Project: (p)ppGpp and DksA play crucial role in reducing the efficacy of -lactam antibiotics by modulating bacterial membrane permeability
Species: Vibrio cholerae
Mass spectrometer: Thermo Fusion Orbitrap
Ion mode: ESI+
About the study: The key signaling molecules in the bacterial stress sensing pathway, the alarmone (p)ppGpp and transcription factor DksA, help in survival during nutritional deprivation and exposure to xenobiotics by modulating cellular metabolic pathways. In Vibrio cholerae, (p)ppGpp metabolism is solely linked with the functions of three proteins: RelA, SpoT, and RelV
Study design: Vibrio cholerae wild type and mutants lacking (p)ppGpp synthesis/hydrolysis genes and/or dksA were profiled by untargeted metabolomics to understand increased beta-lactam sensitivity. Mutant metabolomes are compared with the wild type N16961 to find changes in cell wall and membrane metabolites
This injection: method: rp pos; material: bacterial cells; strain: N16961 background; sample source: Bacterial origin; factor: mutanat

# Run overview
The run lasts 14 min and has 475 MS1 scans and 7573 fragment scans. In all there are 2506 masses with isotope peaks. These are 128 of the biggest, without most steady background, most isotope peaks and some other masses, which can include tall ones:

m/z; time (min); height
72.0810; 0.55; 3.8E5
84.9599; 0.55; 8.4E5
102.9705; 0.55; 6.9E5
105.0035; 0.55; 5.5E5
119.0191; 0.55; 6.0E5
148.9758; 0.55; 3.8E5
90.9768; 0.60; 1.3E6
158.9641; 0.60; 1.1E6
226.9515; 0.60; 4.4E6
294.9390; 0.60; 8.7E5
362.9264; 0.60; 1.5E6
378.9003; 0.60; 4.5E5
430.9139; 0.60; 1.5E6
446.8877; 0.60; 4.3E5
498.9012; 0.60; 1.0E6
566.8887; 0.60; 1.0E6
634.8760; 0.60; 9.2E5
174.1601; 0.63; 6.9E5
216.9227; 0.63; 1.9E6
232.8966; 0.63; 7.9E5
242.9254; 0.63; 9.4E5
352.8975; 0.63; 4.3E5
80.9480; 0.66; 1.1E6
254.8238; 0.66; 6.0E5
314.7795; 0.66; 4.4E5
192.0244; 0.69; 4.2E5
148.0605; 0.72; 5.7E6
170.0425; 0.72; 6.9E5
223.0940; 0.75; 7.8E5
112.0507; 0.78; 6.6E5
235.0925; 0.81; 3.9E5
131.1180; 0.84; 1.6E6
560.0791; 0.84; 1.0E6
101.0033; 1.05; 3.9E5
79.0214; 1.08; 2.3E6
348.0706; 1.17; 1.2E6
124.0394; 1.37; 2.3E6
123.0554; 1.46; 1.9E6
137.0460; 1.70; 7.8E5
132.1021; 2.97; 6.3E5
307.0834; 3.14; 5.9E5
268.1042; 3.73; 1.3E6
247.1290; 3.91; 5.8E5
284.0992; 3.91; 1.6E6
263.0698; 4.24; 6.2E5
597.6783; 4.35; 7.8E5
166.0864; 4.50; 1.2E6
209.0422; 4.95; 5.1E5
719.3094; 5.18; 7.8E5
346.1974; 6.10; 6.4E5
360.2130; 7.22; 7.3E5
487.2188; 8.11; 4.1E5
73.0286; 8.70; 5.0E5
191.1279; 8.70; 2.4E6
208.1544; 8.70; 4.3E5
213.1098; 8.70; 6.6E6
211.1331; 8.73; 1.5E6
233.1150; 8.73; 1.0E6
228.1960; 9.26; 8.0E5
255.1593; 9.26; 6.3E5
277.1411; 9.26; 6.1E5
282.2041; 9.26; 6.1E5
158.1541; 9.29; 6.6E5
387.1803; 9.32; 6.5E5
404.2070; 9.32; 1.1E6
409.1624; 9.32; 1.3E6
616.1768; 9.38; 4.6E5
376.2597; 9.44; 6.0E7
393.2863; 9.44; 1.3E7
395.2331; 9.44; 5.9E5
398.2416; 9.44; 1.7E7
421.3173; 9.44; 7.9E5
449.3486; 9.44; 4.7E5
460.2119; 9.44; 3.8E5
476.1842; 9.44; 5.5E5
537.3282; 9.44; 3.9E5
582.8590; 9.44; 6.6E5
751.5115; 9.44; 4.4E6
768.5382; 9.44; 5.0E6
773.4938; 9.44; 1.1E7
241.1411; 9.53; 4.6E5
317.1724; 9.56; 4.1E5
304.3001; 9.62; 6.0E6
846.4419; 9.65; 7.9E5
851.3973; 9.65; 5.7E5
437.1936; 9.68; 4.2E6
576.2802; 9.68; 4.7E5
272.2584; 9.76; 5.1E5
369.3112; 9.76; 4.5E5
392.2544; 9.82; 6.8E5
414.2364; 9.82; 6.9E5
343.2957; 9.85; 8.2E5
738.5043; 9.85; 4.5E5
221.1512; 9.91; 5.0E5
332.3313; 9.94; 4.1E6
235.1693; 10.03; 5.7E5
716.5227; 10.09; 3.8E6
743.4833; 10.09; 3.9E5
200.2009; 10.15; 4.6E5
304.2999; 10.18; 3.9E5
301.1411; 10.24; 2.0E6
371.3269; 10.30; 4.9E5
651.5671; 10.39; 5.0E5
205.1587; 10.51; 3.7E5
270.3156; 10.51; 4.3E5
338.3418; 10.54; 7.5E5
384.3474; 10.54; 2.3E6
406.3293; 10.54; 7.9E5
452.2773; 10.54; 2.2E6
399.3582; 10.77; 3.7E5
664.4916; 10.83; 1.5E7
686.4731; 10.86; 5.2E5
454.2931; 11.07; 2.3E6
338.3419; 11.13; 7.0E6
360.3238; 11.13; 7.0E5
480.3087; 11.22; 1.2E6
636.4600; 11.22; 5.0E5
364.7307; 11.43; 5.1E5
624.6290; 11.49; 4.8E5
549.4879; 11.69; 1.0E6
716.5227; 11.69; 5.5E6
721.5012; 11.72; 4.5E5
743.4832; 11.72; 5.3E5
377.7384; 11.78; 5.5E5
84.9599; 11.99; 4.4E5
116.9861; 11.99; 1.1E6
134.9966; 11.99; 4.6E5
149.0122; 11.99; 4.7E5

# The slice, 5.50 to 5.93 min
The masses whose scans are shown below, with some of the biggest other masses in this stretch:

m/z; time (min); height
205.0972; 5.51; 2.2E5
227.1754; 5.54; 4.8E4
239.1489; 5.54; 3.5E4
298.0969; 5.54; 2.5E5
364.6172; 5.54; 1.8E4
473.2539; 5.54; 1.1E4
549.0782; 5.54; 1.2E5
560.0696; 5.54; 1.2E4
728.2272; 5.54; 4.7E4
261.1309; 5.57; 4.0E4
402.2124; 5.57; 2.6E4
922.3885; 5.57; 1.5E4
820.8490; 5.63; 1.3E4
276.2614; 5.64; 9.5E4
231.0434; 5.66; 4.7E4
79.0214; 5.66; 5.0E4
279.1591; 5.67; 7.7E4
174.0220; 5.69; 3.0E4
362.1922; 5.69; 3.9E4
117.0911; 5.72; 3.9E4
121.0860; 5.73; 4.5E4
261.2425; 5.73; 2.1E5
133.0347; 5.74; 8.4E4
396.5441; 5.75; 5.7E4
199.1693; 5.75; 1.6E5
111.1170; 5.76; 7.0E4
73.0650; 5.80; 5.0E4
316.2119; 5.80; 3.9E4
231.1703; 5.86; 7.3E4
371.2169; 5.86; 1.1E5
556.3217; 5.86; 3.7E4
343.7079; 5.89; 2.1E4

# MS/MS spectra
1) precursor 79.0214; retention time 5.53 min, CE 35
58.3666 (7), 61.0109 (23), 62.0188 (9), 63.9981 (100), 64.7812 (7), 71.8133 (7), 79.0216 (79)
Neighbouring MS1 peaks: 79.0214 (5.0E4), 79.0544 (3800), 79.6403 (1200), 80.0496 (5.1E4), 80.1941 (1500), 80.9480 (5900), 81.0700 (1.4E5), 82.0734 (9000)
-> C2H6OS, seen as [M+H]+; assigned to Dimethyl sulfoxide, C[S+](C)[O-]. Estimated probability 0.90.
Fragment ions:
79.0216 C2H7OS+ (precursor)
61.0109 C2H5S+ (loss of H2O)
Structure candidates for C2H6OS [M+H]+, most likely first:
Dimethyl sulfoxide, C[S+](C)[O-]: 0.90
not listed: 0.10

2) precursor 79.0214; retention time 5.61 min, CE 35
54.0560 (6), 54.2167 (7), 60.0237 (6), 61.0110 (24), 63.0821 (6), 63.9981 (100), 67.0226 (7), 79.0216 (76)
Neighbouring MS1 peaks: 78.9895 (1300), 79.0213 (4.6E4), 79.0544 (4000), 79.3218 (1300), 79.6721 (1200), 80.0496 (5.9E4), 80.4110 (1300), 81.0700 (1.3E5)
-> [M+H]+ of C2H6OS; probably Dimethyl sulfoxide, C[S+](C)[O-] or a near isomer. Estimated probability 0.87.
Fragment ions:
79.0216 C2H7OS+ (precursor)
61.0110 C2H5S+ (loss of H2O)
Structure candidates for C2H6OS [M+H]+, most likely first:
Dimethyl sulfoxide, C[S+](C)[O-]: 0.44
2-Mercaptoethanol, OCCS: 0.04
not listed: 0.52

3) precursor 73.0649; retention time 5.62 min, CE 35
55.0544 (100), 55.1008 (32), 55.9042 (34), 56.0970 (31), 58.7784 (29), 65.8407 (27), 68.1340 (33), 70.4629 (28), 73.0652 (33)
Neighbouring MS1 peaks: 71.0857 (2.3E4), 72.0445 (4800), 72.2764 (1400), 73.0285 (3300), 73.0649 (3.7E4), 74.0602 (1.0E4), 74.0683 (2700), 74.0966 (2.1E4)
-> Composition C4H9O+; not identified further. Much of the strong signal is not assigned to this ion.

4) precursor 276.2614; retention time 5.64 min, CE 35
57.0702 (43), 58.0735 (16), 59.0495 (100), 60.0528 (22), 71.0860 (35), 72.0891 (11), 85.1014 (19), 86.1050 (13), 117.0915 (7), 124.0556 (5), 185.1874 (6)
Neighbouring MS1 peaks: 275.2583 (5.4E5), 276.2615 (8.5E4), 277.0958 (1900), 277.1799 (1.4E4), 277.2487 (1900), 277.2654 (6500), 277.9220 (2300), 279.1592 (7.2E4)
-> Likely formula C16H34O3 ([M+H]+, ion C16H35O3+). What was isolated is the M+1 isotope of that ion. Estimated probability 0.92.

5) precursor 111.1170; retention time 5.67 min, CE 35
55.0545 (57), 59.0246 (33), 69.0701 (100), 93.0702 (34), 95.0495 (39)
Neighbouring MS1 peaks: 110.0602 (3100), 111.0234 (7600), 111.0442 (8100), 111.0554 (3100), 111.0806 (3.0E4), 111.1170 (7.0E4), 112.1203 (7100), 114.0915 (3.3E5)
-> Composition C8H15+; not identified further. Estimated probability 1.00.
Fragment ions:
69.0701 C5H9+ (loss of C3H6)
55.0545 C4H7+ (loss of C4H8)

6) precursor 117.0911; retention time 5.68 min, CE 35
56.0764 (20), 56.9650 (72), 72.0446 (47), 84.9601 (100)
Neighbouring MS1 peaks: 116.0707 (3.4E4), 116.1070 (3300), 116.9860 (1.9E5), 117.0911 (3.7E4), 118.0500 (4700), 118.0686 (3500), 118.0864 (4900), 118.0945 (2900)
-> Likely formula C6H12O2 ([M+H]+, ion C6H13O2+). Much of the strong signal is not assigned to this ion. The spectrum may be mixed.

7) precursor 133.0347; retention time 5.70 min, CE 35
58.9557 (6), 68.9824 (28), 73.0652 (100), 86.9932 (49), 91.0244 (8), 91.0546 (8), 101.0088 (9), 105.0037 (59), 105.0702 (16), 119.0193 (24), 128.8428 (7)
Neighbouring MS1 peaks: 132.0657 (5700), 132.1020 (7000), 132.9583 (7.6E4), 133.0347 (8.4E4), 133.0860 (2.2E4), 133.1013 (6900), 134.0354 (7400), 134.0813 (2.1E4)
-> Reads as magnesium adduct ion (MgC3H9O4+). Estimated probability 0.97. The spectrum may be mixed.

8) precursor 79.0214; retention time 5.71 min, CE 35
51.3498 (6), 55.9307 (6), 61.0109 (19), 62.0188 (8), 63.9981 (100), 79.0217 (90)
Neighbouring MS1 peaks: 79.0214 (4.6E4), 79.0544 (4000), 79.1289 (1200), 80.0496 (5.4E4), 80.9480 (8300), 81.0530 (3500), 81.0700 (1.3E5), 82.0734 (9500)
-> C2H6OS, seen as [M+H]+; assigned to Dimethyl sulfoxide, C[S+](C)[O-]. Estimated probability 0.90.
Fragment ions:
79.0217 C2H7OS+ (precursor)
61.0109 C2H5S+ (loss of H2O)
Structure candidates for C2H6OS [M+H]+, most likely first:
Dimethyl sulfoxide, C[S+](C)[O-]: 0.90
not listed: 0.10

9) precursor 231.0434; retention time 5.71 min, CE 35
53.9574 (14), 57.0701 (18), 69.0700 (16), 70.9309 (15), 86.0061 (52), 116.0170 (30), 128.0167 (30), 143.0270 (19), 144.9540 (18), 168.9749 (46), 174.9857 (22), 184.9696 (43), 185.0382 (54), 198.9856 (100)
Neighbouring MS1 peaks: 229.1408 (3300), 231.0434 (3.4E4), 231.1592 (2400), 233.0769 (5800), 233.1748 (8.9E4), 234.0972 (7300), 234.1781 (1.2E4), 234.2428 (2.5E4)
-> Precursor loses CH2O2 to 185.0382. Low-mass fragments fit 69.0700 C5H9+, 57.0701 C4H9+. No confident formula. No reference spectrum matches.

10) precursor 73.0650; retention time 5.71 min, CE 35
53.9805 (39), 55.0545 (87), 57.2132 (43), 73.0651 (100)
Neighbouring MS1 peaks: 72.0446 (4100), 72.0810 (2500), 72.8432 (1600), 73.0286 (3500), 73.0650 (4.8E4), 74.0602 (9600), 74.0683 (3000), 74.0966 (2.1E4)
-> Composition C4H9O+; not identified further. Estimated probability 0.99.
Fragment ions:
73.0651 C4H9O+ (precursor)
55.0545 C4H7+ (loss of H2O)
Structure candidates for C4H8O [M+H]+, most likely first:
2-methylpropanal, CC(C)C=O: 0.14
Butanone, CCC(C)=O: 0.08
Butanal, CCCC=O: 0.03
not listed: 0.75

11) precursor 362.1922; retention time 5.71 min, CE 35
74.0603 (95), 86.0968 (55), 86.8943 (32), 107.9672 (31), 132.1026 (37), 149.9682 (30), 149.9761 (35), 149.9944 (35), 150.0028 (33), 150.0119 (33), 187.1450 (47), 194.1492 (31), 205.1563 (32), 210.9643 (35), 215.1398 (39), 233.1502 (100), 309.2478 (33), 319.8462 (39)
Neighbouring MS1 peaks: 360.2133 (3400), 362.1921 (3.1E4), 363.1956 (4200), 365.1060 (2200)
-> Tentative composition C15H28N3O7+. Estimated probability 0.75.
Fragment ions:
233.1502 C10H21N2O4+ (loss of C5H7NO3)
215.1398 C10H19N2O3+ (loss of C5H9NO4)
205.1563 C9H21N2O3+ (loss of C6H7NO4)
187.1450 C9H19N2O2+ (loss of C6H9NO5)
149.9682 C2NO7+
132.1026 C6H14NO2+
86.0968 C5H12N+
74.0603 C3H8NO+
Structure candidates for C15H27N3O7 [M+H]+, most likely first:
Glu-Thr-Ile, CCC(C)C(NC(=O)C(NC(=O)C(N)CCC(=O)O)C(C)O)C(=O)O: 0.13
Glu-Thr-Leu, CC(C)CC(NC(=O)C(NC(=O)C(N)CCC(=O)O)C(C)O)C(=O)O: 0.09
not listed: 0.78

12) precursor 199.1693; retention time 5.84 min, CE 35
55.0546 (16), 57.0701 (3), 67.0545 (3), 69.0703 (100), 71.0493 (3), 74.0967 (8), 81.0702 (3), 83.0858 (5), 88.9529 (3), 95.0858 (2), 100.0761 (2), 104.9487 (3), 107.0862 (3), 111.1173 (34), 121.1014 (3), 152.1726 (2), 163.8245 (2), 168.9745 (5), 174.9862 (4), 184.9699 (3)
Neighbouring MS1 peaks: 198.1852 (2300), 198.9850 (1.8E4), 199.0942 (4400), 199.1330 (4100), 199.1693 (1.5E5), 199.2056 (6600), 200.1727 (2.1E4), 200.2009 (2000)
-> Likely formula C12H22O2 ([M+H]+, ion C12H23O2+). Estimated probability 0.88.
Fragment ions:
111.1173 C8H15+ (loss of C4H8O2)
83.0858 C6H11+ (loss of C6H12O2)
69.0703 C5H9+ (loss of C7H14O2)
55.0546 C4H7+ (loss of C8H16O2)

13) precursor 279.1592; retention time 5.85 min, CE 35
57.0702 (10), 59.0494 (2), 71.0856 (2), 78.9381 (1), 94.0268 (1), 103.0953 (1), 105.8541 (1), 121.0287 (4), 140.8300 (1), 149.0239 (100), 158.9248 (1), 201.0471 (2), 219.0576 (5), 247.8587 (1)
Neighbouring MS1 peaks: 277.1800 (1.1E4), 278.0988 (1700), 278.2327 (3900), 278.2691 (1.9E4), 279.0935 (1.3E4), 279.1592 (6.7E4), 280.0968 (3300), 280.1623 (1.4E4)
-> [M+H]+ of C16H22O4; probably Dibutyl phthalate, CCCCOC(=O)c1ccccc1C(=O)OCCCC or a near isomer. Estimated probability 0.82.
Fragment ions:
149.0239 C8H5O3+ (loss of C8H18O)
57.0702 C4H9+

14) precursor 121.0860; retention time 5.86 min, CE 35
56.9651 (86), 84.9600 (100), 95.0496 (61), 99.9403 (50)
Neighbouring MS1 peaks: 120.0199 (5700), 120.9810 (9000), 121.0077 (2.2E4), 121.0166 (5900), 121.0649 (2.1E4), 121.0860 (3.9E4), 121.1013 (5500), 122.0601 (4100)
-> Tentative composition C5H13O3+. A better scan would help confirm this. Much of the strong signal is not assigned to this ion. The spectrum may be mixed.

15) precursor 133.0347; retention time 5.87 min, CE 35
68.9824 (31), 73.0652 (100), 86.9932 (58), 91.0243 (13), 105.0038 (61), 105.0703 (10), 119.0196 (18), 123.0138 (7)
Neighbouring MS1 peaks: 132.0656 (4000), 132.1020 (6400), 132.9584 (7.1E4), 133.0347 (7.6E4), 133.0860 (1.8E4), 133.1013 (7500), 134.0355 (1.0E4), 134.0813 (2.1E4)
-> Reads as magnesium adduct ion (MgC3H9O4+). Estimated probability 0.97. The spectrum may be mixed.

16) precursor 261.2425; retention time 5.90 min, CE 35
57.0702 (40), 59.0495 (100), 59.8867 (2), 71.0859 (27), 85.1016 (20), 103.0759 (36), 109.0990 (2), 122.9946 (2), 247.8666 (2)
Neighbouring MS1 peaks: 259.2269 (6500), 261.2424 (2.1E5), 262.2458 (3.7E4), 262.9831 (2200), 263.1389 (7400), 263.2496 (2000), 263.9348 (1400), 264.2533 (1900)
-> Likely formula C15H32O3 ([M+H]+, ion C15H33O3+). Estimated probability 0.97.
Fragment ions:
103.0759 C5H11O2+ (loss of C10H22O)
85.1016 C6H13+ (loss of C9H20O3)
71.0859 C5H11+ (loss of C10H22O3)
59.0495 C3H7O+
57.0702 C4H9+
Structure candidates for C15H32O3 [M+H]+, most likely first:
1-[2-(2-methoxyethoxy)ethoxy]decane, CCCCCCCCCCOCCOCCOC: 0.45
not listed: 0.55

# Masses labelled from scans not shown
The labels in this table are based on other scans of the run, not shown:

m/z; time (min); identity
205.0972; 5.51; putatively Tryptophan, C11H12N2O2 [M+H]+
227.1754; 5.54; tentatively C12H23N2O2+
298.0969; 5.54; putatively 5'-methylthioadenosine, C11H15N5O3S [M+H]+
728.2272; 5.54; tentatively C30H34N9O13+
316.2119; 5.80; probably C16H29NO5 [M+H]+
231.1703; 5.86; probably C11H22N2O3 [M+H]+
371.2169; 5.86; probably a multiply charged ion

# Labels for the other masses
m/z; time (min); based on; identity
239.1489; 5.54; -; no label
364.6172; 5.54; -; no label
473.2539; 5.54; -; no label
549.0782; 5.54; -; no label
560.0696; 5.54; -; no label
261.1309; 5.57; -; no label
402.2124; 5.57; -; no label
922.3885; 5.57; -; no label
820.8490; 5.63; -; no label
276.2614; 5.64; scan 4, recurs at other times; perhaps an isotope peak of C16H35O3+ (perhaps background, or a peak's tail)
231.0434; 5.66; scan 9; no label
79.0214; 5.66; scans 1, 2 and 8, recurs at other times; Dimethyl sulfoxide, C2H6OS [M+H]+, usually a lab contaminant (perhaps background, or a peak's tail)
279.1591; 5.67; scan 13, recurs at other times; likely Dibutyl phthalate or an isomer, C16H22O4 [M+H]+, usually a lab contaminant (perhaps background, or a peak's tail)
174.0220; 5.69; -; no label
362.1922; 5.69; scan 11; tentatively C15H28N3O7+
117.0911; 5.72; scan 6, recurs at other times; probably C6H12O2 [M+H]+ (the spectrum may be mixed) (perhaps background, or a peak's tail)
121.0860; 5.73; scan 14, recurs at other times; tentatively C5H13O3+ (the spectrum may be mixed) (perhaps background, or a peak's tail)
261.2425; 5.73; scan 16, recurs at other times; probably C15H32O3 [M+H]+ (perhaps background, or a peak's tail)
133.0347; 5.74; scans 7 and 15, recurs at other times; probably a magnesium adduct ion (perhaps background, or a peak's tail)
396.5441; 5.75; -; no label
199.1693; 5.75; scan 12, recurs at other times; probably C12H22O2 [M+H]+ (perhaps background, or a peak's tail)
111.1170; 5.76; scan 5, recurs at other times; C8H15+ (perhaps background, or a peak's tail)
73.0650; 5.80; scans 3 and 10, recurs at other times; probably C4H9O+ (the spectrum may be mixed) (perhaps background, or a peak's tail)
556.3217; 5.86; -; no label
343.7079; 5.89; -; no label